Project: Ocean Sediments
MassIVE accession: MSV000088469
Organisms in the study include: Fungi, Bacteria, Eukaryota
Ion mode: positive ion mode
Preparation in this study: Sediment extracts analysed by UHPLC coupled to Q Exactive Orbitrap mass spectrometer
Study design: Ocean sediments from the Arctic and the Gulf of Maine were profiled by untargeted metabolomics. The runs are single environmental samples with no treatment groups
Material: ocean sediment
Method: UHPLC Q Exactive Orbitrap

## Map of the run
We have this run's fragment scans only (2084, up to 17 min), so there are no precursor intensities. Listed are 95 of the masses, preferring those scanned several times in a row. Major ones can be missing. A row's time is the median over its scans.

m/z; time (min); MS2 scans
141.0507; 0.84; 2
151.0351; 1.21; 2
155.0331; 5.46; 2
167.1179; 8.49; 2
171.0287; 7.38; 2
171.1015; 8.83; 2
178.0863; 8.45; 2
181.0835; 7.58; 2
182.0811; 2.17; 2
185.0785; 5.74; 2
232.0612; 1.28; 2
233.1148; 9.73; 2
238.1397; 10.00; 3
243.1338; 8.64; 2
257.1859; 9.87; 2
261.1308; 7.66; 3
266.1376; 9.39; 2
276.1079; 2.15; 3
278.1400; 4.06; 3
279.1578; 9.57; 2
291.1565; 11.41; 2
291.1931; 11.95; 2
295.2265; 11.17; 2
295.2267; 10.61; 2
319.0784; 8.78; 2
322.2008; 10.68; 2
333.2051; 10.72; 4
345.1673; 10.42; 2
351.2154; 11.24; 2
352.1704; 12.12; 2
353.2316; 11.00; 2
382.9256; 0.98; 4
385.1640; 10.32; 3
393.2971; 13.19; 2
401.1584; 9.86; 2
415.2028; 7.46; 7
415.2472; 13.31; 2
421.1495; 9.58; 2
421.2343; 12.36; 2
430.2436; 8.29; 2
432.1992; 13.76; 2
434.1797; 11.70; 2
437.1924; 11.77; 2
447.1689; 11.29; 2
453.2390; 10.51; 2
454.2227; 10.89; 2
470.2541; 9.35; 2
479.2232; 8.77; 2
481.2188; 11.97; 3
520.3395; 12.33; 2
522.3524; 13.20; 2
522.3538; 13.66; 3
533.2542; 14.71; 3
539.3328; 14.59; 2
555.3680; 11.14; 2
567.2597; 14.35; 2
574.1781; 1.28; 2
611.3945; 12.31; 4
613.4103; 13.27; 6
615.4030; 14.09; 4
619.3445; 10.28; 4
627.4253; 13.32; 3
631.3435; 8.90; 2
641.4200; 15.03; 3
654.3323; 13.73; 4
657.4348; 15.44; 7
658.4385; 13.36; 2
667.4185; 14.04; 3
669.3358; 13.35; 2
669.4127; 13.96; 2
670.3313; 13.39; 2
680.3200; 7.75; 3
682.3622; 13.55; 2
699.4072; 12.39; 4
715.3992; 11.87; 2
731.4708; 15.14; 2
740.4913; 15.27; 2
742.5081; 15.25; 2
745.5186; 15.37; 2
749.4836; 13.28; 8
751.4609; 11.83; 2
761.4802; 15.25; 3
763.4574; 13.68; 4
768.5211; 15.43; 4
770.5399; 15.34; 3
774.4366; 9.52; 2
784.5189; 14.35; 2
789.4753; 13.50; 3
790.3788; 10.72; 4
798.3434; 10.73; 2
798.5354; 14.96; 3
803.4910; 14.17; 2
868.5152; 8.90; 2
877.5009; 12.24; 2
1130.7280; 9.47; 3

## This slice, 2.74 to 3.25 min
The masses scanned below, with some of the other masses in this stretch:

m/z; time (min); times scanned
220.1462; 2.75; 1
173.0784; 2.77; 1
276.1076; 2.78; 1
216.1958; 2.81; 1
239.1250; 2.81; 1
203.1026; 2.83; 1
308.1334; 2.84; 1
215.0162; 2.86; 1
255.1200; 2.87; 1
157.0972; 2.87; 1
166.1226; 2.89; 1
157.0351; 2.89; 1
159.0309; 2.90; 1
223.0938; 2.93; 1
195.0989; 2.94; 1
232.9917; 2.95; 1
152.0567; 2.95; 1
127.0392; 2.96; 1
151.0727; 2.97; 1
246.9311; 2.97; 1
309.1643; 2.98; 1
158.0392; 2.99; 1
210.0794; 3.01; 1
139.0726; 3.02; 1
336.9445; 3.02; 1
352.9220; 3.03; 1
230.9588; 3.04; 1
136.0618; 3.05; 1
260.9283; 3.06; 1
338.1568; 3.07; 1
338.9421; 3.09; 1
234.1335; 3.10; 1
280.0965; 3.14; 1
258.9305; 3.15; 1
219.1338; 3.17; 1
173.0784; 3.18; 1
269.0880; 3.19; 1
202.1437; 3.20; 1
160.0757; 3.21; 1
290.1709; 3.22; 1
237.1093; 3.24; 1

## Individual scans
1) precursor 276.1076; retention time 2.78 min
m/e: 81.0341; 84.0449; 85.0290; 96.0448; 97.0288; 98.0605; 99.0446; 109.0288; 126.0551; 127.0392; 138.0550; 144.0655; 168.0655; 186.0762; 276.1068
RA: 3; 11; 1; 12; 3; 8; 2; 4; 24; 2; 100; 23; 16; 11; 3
Ion formula C11H18NO7+; adduct and structure open. Confidence 1.00.
Fragment ions: 84.0449 = C4H6NO+; 96.0448 = C5H6NO+; 98.0605 = C5H8NO+; 126.0551 = C6H8NO2+; 138.0550 = C7H8NO2+; 144.0655 = C6H10NO3+; 168.0655 = C8H10NO3+; 186.0762 = C8H12NO4+; 276.1068 = precursor

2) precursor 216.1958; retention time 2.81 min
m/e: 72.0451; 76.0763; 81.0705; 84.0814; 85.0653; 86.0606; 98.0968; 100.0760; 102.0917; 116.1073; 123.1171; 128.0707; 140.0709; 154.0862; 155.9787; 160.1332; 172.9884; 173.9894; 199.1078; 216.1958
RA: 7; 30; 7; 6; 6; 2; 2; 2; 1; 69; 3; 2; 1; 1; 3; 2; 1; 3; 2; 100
Ion formula C12H26NO2+; adduct and structure open. Confidence 1.00.
Fragment ions: 72.0451 = C3H6NO+; 76.0763 = C3H10NO+; 81.0705 = C6H9+; 84.0814 = C5H10N+; 85.0653 = C5H9O+; 116.1073 = C6H14NO+; 123.1171 = C9H15+; 216.1958 = precursor

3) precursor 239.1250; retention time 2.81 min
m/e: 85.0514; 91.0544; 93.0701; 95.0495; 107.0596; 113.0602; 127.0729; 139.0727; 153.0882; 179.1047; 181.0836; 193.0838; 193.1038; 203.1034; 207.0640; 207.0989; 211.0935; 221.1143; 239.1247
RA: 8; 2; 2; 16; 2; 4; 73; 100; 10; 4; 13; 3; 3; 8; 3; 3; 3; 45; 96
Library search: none. No formula scored well. Precursor loses H2O to 221.1143.

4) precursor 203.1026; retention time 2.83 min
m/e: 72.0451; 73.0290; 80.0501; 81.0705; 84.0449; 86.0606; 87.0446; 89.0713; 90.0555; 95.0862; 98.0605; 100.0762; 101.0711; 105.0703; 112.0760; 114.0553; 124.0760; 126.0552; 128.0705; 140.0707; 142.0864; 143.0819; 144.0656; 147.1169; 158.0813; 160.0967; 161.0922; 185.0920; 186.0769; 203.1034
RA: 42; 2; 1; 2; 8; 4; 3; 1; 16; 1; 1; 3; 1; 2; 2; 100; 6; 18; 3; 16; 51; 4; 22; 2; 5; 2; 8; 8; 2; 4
C8H15N2O4+; most likely C8H14N2O4 as [M+H]+. No structure assigned. Confidence 0.83.
Fragment ions: 72.0451 = C3H6NO+; 84.0449 = C4H6NO+; 86.0606 = C4H8NO+; 90.0555 = C3H8NO2+; 114.0553 = C5H8NO2+; 124.0760 = C7H10NO+; 126.0552 = C6H8NO2+; 140.0707 = C7H10NO2+; 142.0864 = C7H12NO2+; 144.0656 = C6H10NO3+; 158.0813 = C7H12NO3+; 161.0922 = C6H13N2O3+; 185.0920 = C8H13N2O3+; 203.1034 = precursor

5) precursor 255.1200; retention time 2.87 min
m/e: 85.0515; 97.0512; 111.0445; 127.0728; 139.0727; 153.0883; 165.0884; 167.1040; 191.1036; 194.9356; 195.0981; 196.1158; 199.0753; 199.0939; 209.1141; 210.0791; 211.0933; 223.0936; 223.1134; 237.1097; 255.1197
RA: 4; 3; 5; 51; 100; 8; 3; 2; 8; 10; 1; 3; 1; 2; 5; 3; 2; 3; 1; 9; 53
Ion formula probably C9H15N6O3+. Confidence 0.51.
Fragment ions: 191.1036 = C8H11N6+; 209.1141 = C8H13N6O+; 237.1097 = C9H13N6O2+; 255.1197 = precursor

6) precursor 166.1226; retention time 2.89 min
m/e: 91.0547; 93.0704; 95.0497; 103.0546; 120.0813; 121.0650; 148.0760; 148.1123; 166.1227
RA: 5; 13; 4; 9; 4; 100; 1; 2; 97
Ion formula C10H16NO+; adduct and structure open. Confidence 1.00.
Fragment ions: 91.0547 = C7H7+; 93.0704 = C7H9+; 103.0546 = C8H7+; 120.0813 = C8H10N+; 121.0650 = C8H9O+; 166.1227 = precursor

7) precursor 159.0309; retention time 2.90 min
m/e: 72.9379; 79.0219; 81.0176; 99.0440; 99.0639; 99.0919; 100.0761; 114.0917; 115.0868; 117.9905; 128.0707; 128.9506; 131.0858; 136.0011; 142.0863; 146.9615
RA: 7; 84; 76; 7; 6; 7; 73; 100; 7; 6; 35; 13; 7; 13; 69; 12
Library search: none. No formula scored well.

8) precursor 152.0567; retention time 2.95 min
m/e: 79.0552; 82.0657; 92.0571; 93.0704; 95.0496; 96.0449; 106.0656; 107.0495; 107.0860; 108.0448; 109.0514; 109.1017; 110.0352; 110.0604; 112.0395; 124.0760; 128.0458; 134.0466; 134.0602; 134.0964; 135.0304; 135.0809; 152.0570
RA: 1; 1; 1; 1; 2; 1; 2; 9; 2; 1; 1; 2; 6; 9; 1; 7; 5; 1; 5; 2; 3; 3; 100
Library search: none. No formula scored well. Precursor loses NH3 to 135.0304, H2O to 134.0466, HNCO to 109.0514. Fragments with one fitting formula: 135.0304 C5H3N4O+, 134.0466 C5H4N5+, 112.0395 C5H6NO2+, 110.0604 C6H8NO+, 110.0352 C4H4N3O+, 109.0514 C4H5N4+, 108.0448 C6H6NO+, 107.0495 C7H7O+, 106.0656 C7H8N+, 96.0449 C5H6NO+, 95.0496 C6H7O+, 82.0657 C5H8N+.

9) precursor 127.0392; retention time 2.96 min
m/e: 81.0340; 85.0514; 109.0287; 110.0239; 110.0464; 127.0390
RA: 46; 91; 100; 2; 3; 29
Ion formula C6H7O3+; adduct and structure open. Confidence 1.00. Likely class: Phenols.
Fragment ions: 81.0340 = C5H5O+; 109.0287 = C6H5O2+; 127.0390 = precursor

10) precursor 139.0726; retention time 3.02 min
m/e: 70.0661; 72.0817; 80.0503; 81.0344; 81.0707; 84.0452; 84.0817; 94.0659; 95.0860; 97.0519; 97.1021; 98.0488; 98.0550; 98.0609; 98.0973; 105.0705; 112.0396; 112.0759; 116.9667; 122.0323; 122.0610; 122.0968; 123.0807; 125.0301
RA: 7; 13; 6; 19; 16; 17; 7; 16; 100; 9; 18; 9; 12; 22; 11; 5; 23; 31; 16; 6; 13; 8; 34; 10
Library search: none. No formula scored well.

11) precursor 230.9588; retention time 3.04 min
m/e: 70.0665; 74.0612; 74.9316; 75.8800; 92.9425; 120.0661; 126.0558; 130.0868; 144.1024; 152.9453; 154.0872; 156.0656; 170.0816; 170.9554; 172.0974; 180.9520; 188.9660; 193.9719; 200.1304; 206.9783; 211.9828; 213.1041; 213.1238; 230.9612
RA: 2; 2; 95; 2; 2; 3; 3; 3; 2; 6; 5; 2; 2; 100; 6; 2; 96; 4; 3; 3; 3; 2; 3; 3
Likely inorganic or metal-containing ion. Confidence 0.80.

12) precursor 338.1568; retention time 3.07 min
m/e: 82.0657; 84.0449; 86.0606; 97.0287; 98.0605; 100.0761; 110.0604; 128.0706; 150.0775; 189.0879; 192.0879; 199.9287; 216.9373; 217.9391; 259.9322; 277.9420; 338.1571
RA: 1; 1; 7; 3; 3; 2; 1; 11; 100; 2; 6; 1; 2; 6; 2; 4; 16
C13H20N7O4+; most likely C13H19N7O4 as [M+H]+. No structure assigned. Confidence 0.82. Likely class: Purine nucleosides.
Fragment ions: 86.0606 = C4H8NO+; 128.0706 = C6H10NO2+; 150.0775 = C6H8N5+; 192.0879 = C8H10N5O+; 338.1571 = precursor

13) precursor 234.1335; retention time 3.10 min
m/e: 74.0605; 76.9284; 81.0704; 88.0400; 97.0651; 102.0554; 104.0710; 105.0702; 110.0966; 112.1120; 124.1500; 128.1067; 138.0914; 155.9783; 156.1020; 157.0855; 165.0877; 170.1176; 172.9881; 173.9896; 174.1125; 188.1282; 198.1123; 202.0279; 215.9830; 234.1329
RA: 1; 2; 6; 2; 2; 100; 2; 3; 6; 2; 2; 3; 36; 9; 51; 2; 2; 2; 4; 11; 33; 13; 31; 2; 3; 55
C10H20NO5+; most likely C10H19NO5 as [M+H]+. No structure assigned. Confidence 0.99. Likely class: Carboxylic acids and derivatives.
Possible structures for C10H19NO5 [M+H]+ (probability): 13% CC(C)CC(NC(C(=O)O)C(C)O)C(=O)O; 87% other
Fragment ions: 81.0704 = C6H9+; 102.0554 = C4H8NO2+; 110.0966 = C7H12N+; 138.0914 = C8H12NO+; 156.1020 = C8H14NO2+; 174.1125 = C8H16NO3+; 188.1282 = C9H18NO3+; 198.1123 = C10H16NO3+; 234.1329 = precursor

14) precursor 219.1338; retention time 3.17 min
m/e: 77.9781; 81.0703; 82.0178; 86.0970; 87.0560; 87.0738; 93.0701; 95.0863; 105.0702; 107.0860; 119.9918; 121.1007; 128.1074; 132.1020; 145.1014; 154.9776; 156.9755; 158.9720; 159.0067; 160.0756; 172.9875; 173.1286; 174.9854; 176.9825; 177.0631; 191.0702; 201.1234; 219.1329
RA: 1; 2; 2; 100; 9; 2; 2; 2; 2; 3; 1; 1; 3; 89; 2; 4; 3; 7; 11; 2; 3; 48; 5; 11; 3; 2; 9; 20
C9H19N2O4+; most likely C9H18N2O4 as [M+H]+. No structure assigned. Confidence 0.94. Likely class: Carboxylic acids and derivatives.
Fragment ions: 86.0970 = C5H12N+; 87.0560 = C3H7N2O+; 132.1020 = C6H14NO2+; 173.1286 = C8H17N2O2+; 201.1234 = C9H17N2O3+; 219.1329 = precursor

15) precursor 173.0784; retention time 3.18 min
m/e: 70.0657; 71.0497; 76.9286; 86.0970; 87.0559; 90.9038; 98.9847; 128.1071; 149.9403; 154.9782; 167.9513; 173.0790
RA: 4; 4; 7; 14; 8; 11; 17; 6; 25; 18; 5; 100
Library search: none. No formula scored well. Fragments with one fitting formula: 70.0657 C4H8N+. Often a marker: 70.0657 (proline immonium); isomers are possible.

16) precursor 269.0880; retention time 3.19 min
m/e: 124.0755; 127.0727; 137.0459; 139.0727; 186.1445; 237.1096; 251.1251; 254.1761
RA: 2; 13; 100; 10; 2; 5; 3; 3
Tentatively Inosine, O=c1nc[nH]c2c1ncn2C1OC(CO)C(O)C1O or a related isomer (C10H12N4O5, [M+H]+). Confidence 0.55.
Possible structures for C10H12N4O5 [M+H]+ (probability): 48% Inosine, O=c1nc[nH]c2c1ncn2C1OC(CO)C(O)C1O; 19% Allopurinol riboside, OCC1OC(n2ncc3c(O)ncnc32)C(O)C1O; 33% other
Fragment ions: 137.0459 = C5H5N4O+

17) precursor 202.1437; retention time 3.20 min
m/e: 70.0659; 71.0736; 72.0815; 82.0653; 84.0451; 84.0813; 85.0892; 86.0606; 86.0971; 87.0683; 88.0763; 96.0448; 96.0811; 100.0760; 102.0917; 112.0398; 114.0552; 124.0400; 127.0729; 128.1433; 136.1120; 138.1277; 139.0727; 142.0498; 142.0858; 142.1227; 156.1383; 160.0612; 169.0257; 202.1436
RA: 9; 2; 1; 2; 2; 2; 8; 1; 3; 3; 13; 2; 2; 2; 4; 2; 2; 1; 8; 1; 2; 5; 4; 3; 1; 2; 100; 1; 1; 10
C10H20NO3+; most likely C10H19NO3 as [M+H]+. No structure assigned. Confidence 0.97. Likely class: Carboxylic acids and derivatives.
Possible structures for C10H19NO3 [M+H]+ (probability): 8% CC(=O)C(C)NC(CC(C)C)C(=O)O (in silico); 7% CCC(C)C(NC(C)C(C)=O)C(=O)O (in silico); 85% other
Fragment ions: 70.0659 = C4H8N+; 88.0763 = C4H10NO+; 138.1277 = C9H16N+; 156.1383 = C9H18NO+; 202.1436 = precursor

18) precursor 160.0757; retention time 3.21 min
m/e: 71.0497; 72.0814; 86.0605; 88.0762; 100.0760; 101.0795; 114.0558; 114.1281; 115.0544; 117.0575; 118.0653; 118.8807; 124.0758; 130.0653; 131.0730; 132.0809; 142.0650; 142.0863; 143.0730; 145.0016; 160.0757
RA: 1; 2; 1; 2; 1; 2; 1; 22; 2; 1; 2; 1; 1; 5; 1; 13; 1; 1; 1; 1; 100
C10H10NO+; most likely C10H9NO as [M+H]+. No structure assigned.

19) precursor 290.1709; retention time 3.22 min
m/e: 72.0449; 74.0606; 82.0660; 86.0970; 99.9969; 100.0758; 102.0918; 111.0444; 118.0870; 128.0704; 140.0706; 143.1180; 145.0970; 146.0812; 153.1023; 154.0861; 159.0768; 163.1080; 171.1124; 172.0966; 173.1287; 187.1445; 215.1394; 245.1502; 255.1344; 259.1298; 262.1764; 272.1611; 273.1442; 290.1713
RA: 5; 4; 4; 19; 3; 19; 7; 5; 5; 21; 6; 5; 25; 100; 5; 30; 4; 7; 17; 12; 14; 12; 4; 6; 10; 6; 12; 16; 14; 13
C12H24N3O5+; most likely C12H23N3O5 as [M+H]+. No structure assigned. Confidence 0.74. Likely class: Carboxylic acids and derivatives.
Fragment ions: 72.0449 = C3H6NO+; 74.0606 = C3H8NO+; 86.0970 = C5H12N+; 100.0758 = C5H10NO+; 102.0918 = C5H12NO+; 111.0444 = C6H7O2+; 118.0870 = C5H12NO2+; 128.0704 = C6H10NO2+; 140.0706 = C7H10NO2+; 143.1180 = C7H15N2O+; 145.0970 = C6H13N2O2+; 146.0812 = C6H12NO3+; 153.1023 = C8H13N2O+; 154.0861 = C8H12NO2+; 163.1080 = C6H15N2O3+; 171.1124 = C8H15N2O2+; 172.0966 = C8H14NO3+; 173.1287 = C8H17N2O2+; 187.1445 = C9H19N2O2+; 215.1394 = C10H19N2O3+; 245.1502 = C11H21N2O4+; 255.1344 = C12H19N2O4+; 259.1298 = C11H19N2O5+; 262.1764 = C11H24N3O4+; 272.1611 = C12H22N3O4+; 290.1713 = precursor

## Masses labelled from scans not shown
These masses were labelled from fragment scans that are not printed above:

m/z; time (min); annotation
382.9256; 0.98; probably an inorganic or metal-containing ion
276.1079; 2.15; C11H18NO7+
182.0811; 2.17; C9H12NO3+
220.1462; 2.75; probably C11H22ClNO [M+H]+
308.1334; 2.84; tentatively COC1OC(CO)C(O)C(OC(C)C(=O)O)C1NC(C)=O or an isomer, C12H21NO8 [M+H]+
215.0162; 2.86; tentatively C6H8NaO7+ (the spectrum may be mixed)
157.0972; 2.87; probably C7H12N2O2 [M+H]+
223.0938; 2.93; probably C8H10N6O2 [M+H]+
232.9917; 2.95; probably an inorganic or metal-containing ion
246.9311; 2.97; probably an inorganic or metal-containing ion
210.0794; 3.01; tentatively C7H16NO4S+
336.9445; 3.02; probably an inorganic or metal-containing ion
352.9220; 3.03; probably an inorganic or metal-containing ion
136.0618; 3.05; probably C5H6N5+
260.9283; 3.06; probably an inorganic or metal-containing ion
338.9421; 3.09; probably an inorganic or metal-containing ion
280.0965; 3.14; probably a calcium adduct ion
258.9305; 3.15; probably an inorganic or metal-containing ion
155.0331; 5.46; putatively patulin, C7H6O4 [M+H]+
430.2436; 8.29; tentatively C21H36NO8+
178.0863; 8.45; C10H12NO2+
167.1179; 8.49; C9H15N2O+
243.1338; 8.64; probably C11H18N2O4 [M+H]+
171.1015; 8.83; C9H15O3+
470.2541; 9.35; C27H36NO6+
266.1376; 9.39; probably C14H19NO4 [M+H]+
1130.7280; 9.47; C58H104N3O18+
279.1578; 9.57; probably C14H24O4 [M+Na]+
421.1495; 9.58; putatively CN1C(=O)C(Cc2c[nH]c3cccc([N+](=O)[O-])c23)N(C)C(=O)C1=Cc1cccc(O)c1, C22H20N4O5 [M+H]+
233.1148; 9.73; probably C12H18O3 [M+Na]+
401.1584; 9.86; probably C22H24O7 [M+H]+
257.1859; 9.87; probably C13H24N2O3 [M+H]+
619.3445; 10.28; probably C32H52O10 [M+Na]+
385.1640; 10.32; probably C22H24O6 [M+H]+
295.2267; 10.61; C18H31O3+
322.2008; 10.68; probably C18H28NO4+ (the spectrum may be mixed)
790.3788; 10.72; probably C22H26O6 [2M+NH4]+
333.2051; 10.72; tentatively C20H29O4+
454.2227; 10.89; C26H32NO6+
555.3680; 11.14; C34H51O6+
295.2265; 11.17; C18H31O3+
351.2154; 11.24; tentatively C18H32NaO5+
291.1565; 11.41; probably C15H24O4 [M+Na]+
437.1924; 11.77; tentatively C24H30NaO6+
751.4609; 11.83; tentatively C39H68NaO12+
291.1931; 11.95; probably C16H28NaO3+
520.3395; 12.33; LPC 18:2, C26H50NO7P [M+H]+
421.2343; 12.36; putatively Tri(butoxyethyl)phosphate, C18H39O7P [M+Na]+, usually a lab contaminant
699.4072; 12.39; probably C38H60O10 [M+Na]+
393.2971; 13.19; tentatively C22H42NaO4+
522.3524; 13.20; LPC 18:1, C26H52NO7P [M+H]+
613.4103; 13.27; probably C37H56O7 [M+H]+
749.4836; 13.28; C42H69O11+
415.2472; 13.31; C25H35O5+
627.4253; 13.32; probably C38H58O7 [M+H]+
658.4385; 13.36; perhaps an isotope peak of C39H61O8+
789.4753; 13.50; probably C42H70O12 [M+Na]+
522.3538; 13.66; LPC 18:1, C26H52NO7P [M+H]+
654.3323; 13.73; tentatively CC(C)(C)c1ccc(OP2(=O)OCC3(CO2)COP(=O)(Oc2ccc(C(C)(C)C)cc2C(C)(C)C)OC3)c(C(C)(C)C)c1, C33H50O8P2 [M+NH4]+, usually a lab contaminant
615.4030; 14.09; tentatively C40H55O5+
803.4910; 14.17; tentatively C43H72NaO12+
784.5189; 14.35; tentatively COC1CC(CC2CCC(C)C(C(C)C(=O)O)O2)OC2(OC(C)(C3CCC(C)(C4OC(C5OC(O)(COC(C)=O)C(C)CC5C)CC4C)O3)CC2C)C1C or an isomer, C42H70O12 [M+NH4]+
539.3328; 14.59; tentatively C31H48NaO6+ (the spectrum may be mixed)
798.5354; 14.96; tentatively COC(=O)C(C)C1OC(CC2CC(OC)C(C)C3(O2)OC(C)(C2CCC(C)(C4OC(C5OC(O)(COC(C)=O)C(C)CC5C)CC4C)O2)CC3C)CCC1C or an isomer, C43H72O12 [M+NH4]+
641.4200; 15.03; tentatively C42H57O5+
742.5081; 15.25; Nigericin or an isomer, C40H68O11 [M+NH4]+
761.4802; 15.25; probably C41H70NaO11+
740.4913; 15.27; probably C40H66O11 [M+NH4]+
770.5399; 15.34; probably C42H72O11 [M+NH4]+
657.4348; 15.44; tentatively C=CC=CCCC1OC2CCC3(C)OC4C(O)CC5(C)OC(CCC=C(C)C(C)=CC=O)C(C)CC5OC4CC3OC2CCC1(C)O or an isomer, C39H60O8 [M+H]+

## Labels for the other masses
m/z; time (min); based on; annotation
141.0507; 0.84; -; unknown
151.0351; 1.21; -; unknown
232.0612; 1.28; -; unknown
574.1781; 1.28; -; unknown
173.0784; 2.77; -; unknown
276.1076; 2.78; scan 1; C11H18NO7+
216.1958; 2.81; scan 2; C12H26NO2+
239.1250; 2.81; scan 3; unknown
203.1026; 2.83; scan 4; probably C8H14N2O4 [M+H]+
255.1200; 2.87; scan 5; tentatively C9H15N6O3+
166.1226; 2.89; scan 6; C10H16NO+
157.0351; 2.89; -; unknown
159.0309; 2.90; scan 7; unknown
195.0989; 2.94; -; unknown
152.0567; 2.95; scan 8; unknown
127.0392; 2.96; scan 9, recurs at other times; C6H7O3+ (perhaps background, or a peak's tail)
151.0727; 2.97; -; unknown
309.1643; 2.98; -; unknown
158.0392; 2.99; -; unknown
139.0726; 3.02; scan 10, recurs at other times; unknown (perhaps background, or a peak's tail)
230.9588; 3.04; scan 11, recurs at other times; probably an inorganic or metal-containing ion (perhaps background, or a peak's tail)
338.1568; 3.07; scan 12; probably C13H19N7O4 [M+H]+
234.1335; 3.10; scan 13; probably C10H19NO5 [M+H]+
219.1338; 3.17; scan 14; probably C9H18N2O4 [M+H]+
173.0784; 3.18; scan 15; unknown
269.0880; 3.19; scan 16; tentatively Inosine or an isomer, C10H12N4O5 [M+H]+
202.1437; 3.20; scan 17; probably C10H19NO3 [M+H]+
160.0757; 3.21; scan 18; probably C10H9NO [M+H]+
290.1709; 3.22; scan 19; probably C12H23N3O5 [M+H]+
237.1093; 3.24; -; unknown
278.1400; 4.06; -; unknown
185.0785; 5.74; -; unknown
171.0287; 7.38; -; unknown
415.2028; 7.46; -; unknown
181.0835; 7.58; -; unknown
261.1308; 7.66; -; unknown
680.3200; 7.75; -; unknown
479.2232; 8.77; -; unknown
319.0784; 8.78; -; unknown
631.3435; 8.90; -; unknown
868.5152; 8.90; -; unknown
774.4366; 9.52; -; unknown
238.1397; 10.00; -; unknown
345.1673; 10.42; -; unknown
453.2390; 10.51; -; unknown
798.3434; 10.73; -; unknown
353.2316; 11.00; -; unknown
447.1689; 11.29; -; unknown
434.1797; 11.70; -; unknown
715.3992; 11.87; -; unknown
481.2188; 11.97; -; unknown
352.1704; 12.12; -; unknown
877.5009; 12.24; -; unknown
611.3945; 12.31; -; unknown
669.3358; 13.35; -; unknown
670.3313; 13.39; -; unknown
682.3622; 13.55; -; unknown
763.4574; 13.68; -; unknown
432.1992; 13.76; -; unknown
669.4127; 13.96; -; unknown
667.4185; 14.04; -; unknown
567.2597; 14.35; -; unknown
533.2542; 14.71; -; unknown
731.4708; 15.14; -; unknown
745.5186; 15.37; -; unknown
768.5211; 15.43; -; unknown